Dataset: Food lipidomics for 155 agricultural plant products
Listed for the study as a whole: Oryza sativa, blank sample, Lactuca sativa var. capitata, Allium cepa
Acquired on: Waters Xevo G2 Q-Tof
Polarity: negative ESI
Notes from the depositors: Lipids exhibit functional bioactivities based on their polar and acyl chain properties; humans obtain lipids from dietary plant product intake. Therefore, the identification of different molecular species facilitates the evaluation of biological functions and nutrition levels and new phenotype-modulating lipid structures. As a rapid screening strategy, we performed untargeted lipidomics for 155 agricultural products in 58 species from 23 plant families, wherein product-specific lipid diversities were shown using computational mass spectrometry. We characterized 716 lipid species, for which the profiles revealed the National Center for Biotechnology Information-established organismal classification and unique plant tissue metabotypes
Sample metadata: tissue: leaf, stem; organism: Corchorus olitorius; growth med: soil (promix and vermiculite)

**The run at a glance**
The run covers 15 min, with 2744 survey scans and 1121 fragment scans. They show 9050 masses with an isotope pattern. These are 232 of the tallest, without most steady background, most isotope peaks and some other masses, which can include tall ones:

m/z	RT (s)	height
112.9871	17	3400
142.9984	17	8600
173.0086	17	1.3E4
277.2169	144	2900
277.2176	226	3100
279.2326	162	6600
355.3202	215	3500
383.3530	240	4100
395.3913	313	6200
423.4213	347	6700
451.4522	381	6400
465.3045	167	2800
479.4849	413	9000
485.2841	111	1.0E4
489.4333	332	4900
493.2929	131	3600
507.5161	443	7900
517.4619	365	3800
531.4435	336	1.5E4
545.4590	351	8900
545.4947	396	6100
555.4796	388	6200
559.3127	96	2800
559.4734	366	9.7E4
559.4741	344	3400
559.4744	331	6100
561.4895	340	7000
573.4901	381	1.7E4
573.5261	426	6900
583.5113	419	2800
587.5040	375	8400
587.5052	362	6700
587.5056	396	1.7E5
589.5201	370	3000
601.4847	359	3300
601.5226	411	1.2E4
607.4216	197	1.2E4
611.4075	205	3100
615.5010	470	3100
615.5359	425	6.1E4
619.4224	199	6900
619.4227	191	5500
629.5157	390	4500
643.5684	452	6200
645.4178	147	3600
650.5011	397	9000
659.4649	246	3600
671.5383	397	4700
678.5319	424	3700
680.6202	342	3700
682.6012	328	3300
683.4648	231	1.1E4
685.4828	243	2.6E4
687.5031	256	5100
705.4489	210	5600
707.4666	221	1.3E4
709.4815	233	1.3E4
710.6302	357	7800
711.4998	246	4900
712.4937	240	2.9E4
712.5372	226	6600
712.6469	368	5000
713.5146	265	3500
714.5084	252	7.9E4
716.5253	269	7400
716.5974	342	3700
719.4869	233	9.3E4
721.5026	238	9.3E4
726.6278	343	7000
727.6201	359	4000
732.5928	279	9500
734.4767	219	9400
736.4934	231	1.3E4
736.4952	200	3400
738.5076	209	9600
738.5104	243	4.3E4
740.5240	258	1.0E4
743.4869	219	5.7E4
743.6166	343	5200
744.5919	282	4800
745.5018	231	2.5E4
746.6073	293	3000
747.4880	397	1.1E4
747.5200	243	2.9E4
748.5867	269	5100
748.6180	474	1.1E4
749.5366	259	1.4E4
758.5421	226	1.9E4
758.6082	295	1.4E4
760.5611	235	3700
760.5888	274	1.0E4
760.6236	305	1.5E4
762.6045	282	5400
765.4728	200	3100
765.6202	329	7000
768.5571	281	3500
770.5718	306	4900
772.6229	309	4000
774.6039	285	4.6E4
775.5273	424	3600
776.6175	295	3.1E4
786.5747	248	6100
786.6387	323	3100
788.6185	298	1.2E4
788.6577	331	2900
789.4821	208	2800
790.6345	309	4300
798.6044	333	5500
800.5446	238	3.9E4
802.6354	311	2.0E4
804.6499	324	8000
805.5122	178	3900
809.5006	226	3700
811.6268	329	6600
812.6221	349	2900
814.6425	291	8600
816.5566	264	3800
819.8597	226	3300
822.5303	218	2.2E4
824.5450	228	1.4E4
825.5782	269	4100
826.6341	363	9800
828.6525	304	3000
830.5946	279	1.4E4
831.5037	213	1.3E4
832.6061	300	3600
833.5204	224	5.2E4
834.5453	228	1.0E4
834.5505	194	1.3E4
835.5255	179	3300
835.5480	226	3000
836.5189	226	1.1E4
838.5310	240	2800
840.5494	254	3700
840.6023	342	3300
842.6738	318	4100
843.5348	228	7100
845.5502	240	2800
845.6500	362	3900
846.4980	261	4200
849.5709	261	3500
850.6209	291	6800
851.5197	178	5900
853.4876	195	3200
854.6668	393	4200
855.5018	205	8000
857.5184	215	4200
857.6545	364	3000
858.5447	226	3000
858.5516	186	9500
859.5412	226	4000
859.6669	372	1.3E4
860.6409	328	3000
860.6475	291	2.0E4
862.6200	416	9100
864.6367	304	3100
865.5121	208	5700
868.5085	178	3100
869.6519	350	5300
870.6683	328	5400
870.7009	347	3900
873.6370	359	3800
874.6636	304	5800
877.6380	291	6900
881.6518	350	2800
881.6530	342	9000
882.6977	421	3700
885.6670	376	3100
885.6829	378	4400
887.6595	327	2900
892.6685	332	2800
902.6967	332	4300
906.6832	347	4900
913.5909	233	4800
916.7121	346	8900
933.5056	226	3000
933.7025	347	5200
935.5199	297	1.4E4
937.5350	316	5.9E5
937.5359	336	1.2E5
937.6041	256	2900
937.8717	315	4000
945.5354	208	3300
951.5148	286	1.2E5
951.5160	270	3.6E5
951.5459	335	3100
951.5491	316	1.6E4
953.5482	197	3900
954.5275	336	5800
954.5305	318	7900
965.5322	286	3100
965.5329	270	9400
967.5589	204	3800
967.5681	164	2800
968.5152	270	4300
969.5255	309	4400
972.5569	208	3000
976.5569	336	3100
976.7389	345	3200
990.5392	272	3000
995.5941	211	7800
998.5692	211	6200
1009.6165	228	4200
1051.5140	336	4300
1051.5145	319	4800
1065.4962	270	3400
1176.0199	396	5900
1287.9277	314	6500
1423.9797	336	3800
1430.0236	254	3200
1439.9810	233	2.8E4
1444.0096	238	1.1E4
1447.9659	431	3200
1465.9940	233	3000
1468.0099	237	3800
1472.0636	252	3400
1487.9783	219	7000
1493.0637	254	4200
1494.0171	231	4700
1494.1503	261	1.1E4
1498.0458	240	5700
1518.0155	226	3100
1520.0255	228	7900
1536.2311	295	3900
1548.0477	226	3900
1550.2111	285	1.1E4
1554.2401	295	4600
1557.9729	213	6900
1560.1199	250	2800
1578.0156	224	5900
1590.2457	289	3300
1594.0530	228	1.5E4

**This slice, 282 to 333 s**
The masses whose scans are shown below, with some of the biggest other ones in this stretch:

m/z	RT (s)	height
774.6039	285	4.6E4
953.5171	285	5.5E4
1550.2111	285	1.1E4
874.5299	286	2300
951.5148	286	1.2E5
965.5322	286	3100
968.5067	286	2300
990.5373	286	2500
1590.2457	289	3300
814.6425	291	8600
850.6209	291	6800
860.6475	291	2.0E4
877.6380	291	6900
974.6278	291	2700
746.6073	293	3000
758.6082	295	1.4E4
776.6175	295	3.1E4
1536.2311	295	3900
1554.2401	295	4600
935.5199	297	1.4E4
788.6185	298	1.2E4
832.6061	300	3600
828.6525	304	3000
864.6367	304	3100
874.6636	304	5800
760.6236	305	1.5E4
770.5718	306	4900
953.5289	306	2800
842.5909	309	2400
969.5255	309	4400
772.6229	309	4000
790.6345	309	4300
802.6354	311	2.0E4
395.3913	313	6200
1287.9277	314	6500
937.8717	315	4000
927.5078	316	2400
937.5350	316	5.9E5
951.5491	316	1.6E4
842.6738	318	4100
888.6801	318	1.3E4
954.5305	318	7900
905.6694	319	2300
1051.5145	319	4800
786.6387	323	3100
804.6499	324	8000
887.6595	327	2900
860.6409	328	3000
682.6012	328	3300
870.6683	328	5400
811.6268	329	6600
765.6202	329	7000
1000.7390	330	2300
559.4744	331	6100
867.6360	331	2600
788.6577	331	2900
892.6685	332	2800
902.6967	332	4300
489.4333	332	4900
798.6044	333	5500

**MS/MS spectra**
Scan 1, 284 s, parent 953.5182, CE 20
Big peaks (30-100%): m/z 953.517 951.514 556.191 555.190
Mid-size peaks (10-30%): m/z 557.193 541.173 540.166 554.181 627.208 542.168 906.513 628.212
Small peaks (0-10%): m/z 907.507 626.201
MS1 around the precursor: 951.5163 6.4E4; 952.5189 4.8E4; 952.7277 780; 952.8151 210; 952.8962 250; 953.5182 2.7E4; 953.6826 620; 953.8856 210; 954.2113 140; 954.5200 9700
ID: Mass differences fit CH2O2 to 907.507. No confident formula. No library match.

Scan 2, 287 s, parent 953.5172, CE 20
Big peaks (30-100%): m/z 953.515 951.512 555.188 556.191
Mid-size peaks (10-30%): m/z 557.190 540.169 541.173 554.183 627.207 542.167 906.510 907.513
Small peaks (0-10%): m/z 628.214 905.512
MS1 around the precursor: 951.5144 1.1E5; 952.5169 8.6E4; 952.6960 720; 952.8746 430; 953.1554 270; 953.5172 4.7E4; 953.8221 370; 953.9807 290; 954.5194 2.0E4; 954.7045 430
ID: Mass differences fit CH2O2 to 907.513, CH4S to 905.512. No confident formula. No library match.

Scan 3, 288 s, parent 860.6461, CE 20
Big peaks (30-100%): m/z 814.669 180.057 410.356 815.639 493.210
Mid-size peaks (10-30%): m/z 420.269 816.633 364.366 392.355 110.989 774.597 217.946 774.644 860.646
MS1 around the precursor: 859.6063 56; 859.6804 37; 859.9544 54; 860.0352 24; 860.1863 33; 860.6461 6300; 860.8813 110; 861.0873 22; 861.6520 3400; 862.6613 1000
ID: Mass differences fit C3H2O3 to 774.644. The ion is C47H90NO12-. This scan alone may not settle the call.

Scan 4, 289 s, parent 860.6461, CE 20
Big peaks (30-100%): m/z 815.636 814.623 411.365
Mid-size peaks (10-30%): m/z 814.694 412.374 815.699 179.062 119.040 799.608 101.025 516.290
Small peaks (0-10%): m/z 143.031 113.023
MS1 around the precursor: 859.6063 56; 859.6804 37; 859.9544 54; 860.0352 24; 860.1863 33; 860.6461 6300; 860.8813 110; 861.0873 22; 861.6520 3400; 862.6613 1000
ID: The ion is C47H90NO12-. This scan alone may not settle the call. Some main peaks are unassigned, so the spectrum may be mixed.

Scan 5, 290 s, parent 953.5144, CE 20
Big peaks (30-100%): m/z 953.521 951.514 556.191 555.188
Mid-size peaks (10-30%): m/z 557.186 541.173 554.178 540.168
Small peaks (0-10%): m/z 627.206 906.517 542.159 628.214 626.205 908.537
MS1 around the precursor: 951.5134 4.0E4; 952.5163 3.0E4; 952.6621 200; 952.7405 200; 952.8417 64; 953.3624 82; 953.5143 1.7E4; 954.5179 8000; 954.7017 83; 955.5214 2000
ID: No confident formula. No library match.

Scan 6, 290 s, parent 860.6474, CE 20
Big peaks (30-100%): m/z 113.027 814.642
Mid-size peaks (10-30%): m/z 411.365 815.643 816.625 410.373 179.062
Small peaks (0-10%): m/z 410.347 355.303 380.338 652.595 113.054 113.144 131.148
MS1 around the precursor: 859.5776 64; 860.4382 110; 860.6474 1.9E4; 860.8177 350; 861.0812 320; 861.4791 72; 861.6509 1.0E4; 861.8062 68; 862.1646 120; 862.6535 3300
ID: Peaks explained: 816.625 C45H86NO11-, 814.642 C46H88NO10-, 411.365 C29H47O-, 355.303 C25H39O-. The ion is C47H90NO12-. (p = 1.00) Class: Sphingolipids.

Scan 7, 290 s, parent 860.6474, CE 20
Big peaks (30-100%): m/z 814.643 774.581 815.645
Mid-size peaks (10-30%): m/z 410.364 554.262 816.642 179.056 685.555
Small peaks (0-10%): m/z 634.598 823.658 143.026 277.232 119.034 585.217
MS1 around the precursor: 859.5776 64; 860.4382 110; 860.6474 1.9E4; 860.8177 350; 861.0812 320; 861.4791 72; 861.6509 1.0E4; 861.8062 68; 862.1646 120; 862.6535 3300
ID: Fragment formulas: 814.643 C46H88NO10-, 410.364 C25H48NO3-, 179.056 C6H11O6-, 119.034 C4H7O4-. The ion is C47H90NO12-. (p = 0.99) Class: Sphingolipids.

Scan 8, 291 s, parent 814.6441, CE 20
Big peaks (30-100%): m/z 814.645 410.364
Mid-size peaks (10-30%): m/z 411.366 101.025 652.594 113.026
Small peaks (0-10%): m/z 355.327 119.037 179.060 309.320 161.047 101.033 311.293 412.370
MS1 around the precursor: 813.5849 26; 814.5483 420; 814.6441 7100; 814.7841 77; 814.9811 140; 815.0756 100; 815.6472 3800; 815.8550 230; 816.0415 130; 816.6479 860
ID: Comes out with scan 3, and the two masses fit one molecule, C46H89NO10, as [M+HCOO]- there and [M-H]- here. Mass differences fit C6H10O5 to 652.594. Peaks explained: 410.364 C25H48NO3-, 311.293 C20H39O2-, 101.025 C4H5O3-. Tentatively the lipid HexCer 40:1;O4 (C46H89NO10, [M-H]-). (p = 0.64)

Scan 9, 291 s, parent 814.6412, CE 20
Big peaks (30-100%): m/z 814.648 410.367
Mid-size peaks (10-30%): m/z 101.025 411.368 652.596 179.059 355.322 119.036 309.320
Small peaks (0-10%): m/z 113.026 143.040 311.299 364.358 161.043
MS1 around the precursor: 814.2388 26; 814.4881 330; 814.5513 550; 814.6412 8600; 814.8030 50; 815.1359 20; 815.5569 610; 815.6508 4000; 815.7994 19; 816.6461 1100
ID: Comes out with scan 3, and together they fit one molecule, C46H89NO10, as [M+HCOO]- there and [M-H]- here. Peaks explained: 410.367 C25H48NO3-, 364.358 C24H46NO-, 355.322 C22H43O3-, 101.025 C4H5O3-. Tentatively the lipid HexCer 40:1;O4 (C46H89NO10, [M-H]-). (p = 0.65)

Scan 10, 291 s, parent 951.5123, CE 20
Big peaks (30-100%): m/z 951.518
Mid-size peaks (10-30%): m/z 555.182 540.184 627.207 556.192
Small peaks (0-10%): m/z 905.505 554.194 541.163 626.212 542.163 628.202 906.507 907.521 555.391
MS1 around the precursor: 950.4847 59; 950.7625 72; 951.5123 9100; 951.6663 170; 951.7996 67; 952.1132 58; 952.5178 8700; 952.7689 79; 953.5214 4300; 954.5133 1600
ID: Mass differences fit CO2 to 907.521, CH2O2 to 905.505. No confident formula. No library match.

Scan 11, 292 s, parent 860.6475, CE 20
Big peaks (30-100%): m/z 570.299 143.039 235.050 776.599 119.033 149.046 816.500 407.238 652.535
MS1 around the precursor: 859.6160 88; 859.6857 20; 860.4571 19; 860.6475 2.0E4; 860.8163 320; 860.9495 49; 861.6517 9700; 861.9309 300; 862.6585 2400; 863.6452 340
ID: Appears at about the same time as scan 8, and the two masses fit one molecule, C46H89NO10, as [M-H]- there and [M+HCOO]- here. That would make the ion C47H90NO12-.

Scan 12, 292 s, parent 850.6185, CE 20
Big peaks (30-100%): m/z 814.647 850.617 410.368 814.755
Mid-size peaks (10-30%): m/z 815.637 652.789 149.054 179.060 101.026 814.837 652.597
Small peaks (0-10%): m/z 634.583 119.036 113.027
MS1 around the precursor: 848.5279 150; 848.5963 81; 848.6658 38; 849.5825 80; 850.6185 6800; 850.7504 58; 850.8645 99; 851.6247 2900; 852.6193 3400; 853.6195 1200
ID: Elutes with scan 8, and the two masses fit one molecule, C46H89NO10, as [M-H]- there and [M+Cl]- here. Tentatively the lipid HexCer 40:1;O4 (C46H89NO10, [M+Cl]-). This spectrum alone may not be enough to confirm it. (p = 0.56)

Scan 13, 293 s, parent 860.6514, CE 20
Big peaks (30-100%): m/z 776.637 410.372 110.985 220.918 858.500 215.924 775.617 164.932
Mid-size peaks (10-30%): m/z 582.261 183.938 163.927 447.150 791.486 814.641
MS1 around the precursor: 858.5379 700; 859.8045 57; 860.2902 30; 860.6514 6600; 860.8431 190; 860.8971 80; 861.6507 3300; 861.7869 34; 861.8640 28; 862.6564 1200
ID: Comes out with scan 8, and the two masses fit one molecule, C46H89NO10, as [M-H]- there and [M+HCOO]- here. So this ion is probably C47H90NO12-.

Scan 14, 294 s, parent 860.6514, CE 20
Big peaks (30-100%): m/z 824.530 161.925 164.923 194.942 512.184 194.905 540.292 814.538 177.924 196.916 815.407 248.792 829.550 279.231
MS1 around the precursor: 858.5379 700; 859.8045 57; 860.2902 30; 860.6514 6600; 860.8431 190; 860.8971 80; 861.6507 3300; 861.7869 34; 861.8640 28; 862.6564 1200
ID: Appears at about the same time as scan 8, and the two masses fit one molecule, C46H89NO10, as [M-H]- there and [M+HCOO]- here. The ion is then C47H90NO12-.

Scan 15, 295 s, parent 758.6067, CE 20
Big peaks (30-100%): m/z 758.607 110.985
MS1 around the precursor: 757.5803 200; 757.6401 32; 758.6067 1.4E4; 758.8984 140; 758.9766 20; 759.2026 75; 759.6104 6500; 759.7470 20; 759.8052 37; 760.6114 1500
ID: Precursor ion composition C43H85NO7P-; no structure assigned.

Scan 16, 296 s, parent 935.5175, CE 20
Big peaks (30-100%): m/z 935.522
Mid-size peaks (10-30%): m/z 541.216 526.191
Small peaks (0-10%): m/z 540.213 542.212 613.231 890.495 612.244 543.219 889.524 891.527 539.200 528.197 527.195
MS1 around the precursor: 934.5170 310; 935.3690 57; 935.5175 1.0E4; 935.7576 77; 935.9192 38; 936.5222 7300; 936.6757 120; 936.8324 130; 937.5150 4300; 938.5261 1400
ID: Mass differences fit CO2 to 891.527, CH3NO to 890.495. No confident formula. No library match.

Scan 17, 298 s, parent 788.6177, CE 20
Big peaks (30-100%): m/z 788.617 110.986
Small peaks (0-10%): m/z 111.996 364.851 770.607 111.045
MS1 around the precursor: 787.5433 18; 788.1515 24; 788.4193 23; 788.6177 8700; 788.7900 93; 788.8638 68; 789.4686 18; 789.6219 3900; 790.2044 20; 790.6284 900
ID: Best ion formula, uncertain: C44H87NO8P-. (p = 0.71)

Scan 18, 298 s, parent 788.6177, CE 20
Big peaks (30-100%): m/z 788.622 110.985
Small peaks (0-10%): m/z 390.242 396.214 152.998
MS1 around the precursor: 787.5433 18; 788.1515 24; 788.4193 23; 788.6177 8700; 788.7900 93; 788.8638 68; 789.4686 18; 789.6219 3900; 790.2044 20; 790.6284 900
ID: Best ion formula, uncertain: C44H87NO8P-. (p = 0.66)

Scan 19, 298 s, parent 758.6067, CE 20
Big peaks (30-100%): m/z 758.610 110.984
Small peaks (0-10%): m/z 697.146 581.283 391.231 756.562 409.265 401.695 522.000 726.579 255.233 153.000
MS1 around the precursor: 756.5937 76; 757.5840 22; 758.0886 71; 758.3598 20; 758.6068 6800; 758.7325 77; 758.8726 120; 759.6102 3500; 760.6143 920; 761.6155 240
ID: Candidate ion formulas, none certain: C43H85NO7P-, score 0.82. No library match.

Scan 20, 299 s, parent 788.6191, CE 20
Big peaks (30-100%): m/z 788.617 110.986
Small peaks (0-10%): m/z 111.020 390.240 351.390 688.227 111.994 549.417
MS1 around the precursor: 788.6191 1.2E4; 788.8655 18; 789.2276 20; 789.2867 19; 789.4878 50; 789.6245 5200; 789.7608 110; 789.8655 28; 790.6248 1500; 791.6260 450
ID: Best ion formula, uncertain: C44H87NO8P-. This scan alone may not settle the call. (p = 0.89)

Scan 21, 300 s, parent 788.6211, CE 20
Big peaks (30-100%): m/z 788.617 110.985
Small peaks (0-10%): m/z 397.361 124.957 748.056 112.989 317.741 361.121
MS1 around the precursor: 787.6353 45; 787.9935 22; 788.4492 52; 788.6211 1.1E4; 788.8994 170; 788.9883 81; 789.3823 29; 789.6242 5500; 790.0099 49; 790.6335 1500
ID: Best ion formula, uncertain: C44H87NO8P-. This scan alone may not settle the call. (p = 0.88)

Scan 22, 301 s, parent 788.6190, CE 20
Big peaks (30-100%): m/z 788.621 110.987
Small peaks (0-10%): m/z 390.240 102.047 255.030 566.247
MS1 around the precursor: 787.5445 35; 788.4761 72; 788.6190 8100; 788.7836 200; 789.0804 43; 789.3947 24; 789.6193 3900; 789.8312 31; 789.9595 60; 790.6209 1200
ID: Best ion formula, uncertain: C44H87NO8P-. (p = 0.71)

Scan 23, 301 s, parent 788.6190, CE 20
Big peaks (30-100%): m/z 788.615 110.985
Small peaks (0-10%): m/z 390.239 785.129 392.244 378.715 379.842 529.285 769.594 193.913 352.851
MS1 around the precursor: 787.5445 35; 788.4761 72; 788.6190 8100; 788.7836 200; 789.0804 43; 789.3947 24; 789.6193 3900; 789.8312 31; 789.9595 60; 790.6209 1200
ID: Best ion formula, uncertain: C44H87NO8P-. (p = 0.71)

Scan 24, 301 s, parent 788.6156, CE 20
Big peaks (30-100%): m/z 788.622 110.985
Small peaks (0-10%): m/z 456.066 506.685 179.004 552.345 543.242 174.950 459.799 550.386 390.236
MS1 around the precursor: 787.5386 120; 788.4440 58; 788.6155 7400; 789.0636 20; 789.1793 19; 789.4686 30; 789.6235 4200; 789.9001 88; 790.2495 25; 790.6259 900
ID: Best ion formula, uncertain: C44H87NO8P-. This scan alone may not settle the call. (p = 0.88)

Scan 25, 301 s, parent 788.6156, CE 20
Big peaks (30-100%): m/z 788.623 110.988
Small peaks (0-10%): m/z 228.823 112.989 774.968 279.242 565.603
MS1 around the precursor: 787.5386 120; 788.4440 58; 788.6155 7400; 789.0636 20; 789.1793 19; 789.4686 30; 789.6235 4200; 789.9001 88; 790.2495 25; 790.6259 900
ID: Best ion formula, uncertain: C44H87NO8P-. This scan alone may not settle the call. (p = 0.88)

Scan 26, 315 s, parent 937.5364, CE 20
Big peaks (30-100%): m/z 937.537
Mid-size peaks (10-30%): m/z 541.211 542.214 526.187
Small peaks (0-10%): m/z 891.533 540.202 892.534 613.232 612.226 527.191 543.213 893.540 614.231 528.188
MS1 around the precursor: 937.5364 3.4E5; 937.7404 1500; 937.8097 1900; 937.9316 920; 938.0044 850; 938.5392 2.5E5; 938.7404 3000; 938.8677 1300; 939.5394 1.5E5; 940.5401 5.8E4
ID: Mass differences fit CO2 to 893.540, CH2O2 to 891.533. No confident formula. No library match.

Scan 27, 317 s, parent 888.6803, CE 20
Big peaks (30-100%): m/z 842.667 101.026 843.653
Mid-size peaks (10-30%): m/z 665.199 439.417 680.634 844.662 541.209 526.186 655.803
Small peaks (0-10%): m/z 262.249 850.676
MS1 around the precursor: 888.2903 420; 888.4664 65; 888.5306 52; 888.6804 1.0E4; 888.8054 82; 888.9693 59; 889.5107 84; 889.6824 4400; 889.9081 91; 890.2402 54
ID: Fragments: 843.653 C48H91O11-, 842.667 C48H92NO10-, 439.417 C28H55O3-. The ion is C49H94NO12-. (p = 0.97) Class: Sphingolipids.

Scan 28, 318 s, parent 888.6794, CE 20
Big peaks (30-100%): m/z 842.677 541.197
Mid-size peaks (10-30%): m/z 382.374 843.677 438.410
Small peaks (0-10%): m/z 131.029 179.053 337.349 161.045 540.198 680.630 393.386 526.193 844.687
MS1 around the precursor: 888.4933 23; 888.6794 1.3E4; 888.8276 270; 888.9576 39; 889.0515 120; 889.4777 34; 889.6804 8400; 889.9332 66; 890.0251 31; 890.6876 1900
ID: Assigned ions: 842.677 C48H92NO10-, 438.410 C31H52N-, 337.349 C23H45O-. The ion is C49H94NO12-. (p = 0.97)

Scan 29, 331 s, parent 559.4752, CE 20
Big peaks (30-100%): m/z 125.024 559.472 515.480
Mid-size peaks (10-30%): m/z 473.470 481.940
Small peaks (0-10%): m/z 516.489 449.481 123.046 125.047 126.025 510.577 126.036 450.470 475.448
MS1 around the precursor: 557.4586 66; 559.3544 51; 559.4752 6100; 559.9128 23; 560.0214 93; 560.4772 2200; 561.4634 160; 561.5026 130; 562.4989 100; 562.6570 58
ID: C36H63O4-; most likely C36H64O4 as [M-H]-. No structure assigned. (p = 0.93).
Candidates for C36H64O4 [M-H]-, with the chance of each: CCCCCCCCCCCCCCCCCCCCCCCCCCCCCC(=O)c1c(O)cc(O)cc1O (in silico) 0.12; something else 0.88

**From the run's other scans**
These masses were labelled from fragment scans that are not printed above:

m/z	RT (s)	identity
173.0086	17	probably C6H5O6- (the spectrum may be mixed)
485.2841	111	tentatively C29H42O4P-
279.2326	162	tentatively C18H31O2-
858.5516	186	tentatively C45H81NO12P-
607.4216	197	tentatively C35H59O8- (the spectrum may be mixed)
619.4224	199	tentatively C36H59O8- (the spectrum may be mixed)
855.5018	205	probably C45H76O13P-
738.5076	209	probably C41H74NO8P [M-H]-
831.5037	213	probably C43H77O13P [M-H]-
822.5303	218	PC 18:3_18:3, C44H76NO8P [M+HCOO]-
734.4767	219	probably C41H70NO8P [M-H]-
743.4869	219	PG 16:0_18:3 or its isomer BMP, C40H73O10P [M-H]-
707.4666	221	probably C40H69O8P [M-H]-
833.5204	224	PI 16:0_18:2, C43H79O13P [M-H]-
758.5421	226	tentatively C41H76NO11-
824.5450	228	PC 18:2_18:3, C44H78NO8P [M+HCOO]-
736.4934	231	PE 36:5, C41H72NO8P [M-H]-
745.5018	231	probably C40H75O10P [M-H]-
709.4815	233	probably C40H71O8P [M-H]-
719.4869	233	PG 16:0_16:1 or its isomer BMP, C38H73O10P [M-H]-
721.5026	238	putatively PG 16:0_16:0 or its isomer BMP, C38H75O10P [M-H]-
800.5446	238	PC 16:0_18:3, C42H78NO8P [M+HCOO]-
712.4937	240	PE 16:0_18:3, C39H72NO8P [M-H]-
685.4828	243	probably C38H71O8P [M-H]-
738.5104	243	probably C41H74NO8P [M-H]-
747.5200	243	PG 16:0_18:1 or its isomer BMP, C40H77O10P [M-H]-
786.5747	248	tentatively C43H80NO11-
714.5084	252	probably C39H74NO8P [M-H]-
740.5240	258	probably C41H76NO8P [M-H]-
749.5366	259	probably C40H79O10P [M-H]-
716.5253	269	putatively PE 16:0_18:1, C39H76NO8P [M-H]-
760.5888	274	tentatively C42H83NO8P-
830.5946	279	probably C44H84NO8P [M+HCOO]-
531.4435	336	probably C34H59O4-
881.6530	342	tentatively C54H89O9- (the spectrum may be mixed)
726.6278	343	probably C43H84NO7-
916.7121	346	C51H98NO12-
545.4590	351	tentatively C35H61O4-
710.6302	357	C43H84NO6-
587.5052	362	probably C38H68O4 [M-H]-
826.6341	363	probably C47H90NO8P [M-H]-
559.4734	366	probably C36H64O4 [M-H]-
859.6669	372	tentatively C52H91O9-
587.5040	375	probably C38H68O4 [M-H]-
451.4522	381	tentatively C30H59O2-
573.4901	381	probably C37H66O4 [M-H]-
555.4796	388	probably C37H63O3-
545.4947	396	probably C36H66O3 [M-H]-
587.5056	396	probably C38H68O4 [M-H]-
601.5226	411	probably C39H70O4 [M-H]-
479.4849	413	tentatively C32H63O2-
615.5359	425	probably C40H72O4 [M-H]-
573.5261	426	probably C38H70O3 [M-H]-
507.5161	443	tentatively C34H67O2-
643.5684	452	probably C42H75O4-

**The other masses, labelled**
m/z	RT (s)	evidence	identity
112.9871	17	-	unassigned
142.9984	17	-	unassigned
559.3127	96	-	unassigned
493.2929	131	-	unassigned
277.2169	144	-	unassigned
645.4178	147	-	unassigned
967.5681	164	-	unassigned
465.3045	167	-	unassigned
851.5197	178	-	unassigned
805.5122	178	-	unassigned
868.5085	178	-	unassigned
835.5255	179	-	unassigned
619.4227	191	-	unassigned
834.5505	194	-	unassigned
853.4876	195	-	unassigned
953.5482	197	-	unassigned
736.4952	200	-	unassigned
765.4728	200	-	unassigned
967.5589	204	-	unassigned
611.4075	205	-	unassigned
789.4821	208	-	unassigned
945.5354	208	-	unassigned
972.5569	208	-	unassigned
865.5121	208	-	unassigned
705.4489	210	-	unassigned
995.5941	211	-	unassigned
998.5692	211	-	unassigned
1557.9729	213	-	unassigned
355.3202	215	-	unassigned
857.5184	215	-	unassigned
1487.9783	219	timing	probably [2M-H]- of the molecule that gives 743.4869 (PG 16:0_18:3 or its isomer BMP)
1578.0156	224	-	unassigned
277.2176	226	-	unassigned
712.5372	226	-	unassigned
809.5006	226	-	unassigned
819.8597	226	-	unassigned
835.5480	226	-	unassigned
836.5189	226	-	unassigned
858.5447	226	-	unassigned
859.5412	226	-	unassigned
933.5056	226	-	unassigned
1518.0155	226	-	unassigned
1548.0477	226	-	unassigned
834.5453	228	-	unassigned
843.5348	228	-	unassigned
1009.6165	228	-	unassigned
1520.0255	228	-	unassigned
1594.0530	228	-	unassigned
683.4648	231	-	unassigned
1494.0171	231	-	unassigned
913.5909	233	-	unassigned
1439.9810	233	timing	probably [2M-H]- of the molecule that gives 719.4869 (PG 16:0_16:1 or its isomer BMP)
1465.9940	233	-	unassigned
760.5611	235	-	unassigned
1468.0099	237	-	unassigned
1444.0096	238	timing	probably [2M-H]- of the molecule that gives 721.5026 (putatively PG 16:0_16:0 or its isomer BMP)
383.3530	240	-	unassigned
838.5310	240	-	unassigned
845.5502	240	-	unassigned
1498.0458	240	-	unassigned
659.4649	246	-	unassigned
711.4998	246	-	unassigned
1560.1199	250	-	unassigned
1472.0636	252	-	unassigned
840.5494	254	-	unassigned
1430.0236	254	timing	probably [2M-H]- of the molecule that gives 714.5084 (C39H74NO8P)
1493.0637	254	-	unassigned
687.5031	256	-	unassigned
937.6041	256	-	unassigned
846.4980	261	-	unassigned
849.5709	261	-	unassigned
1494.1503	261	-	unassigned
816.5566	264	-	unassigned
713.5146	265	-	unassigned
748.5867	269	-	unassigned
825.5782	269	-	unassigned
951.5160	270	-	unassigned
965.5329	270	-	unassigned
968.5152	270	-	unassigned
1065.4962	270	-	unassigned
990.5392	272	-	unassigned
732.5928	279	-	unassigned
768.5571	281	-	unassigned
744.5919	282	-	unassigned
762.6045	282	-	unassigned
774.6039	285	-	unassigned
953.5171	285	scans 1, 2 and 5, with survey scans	probably an isotope peak of 951.5148
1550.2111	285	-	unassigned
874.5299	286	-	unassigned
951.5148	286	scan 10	unassigned
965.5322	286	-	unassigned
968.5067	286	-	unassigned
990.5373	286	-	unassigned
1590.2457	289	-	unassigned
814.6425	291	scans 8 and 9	tentatively HexCer 40:1;O4, C46H89NO10 [M-H]-
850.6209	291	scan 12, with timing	probably [M+Cl]- of the molecule that gives 814.6425 (tentatively HexCer 40:1;O4)
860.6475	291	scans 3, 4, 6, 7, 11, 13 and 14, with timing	probably [M+HCOO]- of the molecule that gives 814.6425 (tentatively HexCer 40:1;O4)
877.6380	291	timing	probably [M+NO3]- of the molecule that gives 814.6425 (tentatively HexCer 40:1;O4)
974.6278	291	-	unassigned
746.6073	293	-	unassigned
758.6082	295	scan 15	C43H85NO7P-
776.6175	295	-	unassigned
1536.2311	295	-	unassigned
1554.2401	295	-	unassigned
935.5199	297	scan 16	unassigned
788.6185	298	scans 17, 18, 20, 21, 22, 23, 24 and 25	tentatively C44H87NO8P-
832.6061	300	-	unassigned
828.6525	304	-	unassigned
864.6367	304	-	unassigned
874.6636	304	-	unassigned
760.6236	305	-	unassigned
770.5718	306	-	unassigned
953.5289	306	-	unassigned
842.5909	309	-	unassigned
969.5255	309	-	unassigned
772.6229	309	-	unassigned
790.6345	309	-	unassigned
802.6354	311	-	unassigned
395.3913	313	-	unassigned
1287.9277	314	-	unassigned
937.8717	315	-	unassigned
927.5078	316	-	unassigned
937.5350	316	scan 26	unassigned
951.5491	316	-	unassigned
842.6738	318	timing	probably [M-H]- of the molecule that gives 888.6801 (C48H93NO10)
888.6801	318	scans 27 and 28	C49H94NO12-, which with 842.6738 and 905.6694 fits [M+HCOO]- of C48H93NO10
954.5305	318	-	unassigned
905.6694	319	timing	probably [M+NO3]- of the molecule that gives 888.6801 (C48H93NO10)
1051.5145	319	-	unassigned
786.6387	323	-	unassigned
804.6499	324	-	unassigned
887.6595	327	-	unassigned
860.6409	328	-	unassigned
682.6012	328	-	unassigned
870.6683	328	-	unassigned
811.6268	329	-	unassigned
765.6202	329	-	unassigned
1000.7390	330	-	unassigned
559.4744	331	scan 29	probably C36H64O4 [M-H]-
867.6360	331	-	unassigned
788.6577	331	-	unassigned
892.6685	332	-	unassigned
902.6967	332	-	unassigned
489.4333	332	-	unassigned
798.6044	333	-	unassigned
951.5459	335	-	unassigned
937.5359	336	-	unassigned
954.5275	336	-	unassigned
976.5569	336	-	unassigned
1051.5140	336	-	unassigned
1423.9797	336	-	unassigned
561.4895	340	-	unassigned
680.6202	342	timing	probably [M-H]- of the molecule that gives 726.6278 (C42H83NO5)
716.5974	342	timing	probably [M+Cl]- of the molecule that gives 726.6278 (C42H83NO5)
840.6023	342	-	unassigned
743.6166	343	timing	probably [M+NO3]- of the molecule that gives 726.6278 (C42H83NO5)
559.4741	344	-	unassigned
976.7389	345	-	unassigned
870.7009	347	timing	probably [M-H]- of the molecule that gives 916.7121 (C50H97NO10)
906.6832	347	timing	probably [M+Cl]- of the molecule that gives 916.7121 (C50H97NO10)
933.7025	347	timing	probably [M+NO3]- of the molecule that gives 916.7121 (C50H97NO10)
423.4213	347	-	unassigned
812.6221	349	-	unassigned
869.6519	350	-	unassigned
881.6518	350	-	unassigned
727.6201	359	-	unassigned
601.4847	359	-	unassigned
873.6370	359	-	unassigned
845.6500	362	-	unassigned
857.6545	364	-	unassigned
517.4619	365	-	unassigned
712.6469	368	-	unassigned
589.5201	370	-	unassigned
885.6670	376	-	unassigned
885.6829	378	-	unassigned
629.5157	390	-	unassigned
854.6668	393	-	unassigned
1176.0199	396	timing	probably [2M-H]- of the molecule that gives 587.5056 (C38H68O4)
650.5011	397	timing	probably [M+NO3]- of the molecule that gives 587.5056 (C38H68O4)
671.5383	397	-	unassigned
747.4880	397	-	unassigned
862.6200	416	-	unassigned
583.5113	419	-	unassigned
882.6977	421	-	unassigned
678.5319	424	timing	probably [M+NO3]- of the molecule that gives 615.5359 (C40H72O4)
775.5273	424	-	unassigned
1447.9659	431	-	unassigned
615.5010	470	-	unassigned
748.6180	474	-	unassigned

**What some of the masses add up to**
- At 219 s, 2 masses probably come from one molecule, PG 16:0_18:3 or its isomer BMP (C40H73O10P): 743.4869 [M-H]- and 1487.9783 [2M-H]-.
- At 233 s, 2 masses probably come from one molecule, PG 16:0_16:1 or its isomer BMP (C38H73O10P): 719.4869 [M-H]- and 1439.9810 [2M-H]-.
- At 238 s, 2 masses probably come from one molecule, putatively PG 16:0_16:0 or its isomer BMP (C38H75O10P): 721.5026 [M-H]- and 1444.0096 [2M-H]-.
- At 252 s, 2 masses probably come from one molecule, C39H74NO8P: 714.5084 [M-H]- and 1430.0236 [2M-H]-.
- At 291 s, 4 masses probably come from one molecule, tentatively HexCer 40:1;O4 (C46H89NO10): 814.6425 [M-H]-, 860.6475 [M+HCOO]-, 850.6209 [M+Cl]- and 877.6380 [M+NO3]-.
- At 318 s, 3 masses probably come from one molecule, C48H93NO10: 888.6801 [M+HCOO]-, 842.6738 [M-H]- and 905.6694 [M+NO3]-.
- At 343 s, 4 masses probably come from one molecule, C42H83NO5: 726.6278 [M+HCOO]-, 680.6202 [M-H]-, 716.5974 [M+Cl]- and 743.6166 [M+NO3]-.
- At 346 s, 4 masses probably come from one molecule, C50H97NO10: 916.7121 [M+HCOO]-, 870.7009 [M-H]-, 906.6832 [M+Cl]- and 933.7025 [M+NO3]-.
- At 396 s, 3 masses probably come from one molecule, C38H68O4: 587.5056 [M-H]-, 650.5011 [M+NO3]- and 1176.0199 [2M-H]-.
- At 425 s, 2 masses probably come from one molecule, C40H72O4: 615.5359 [M-H]- and 678.5319 [M+NO3]-.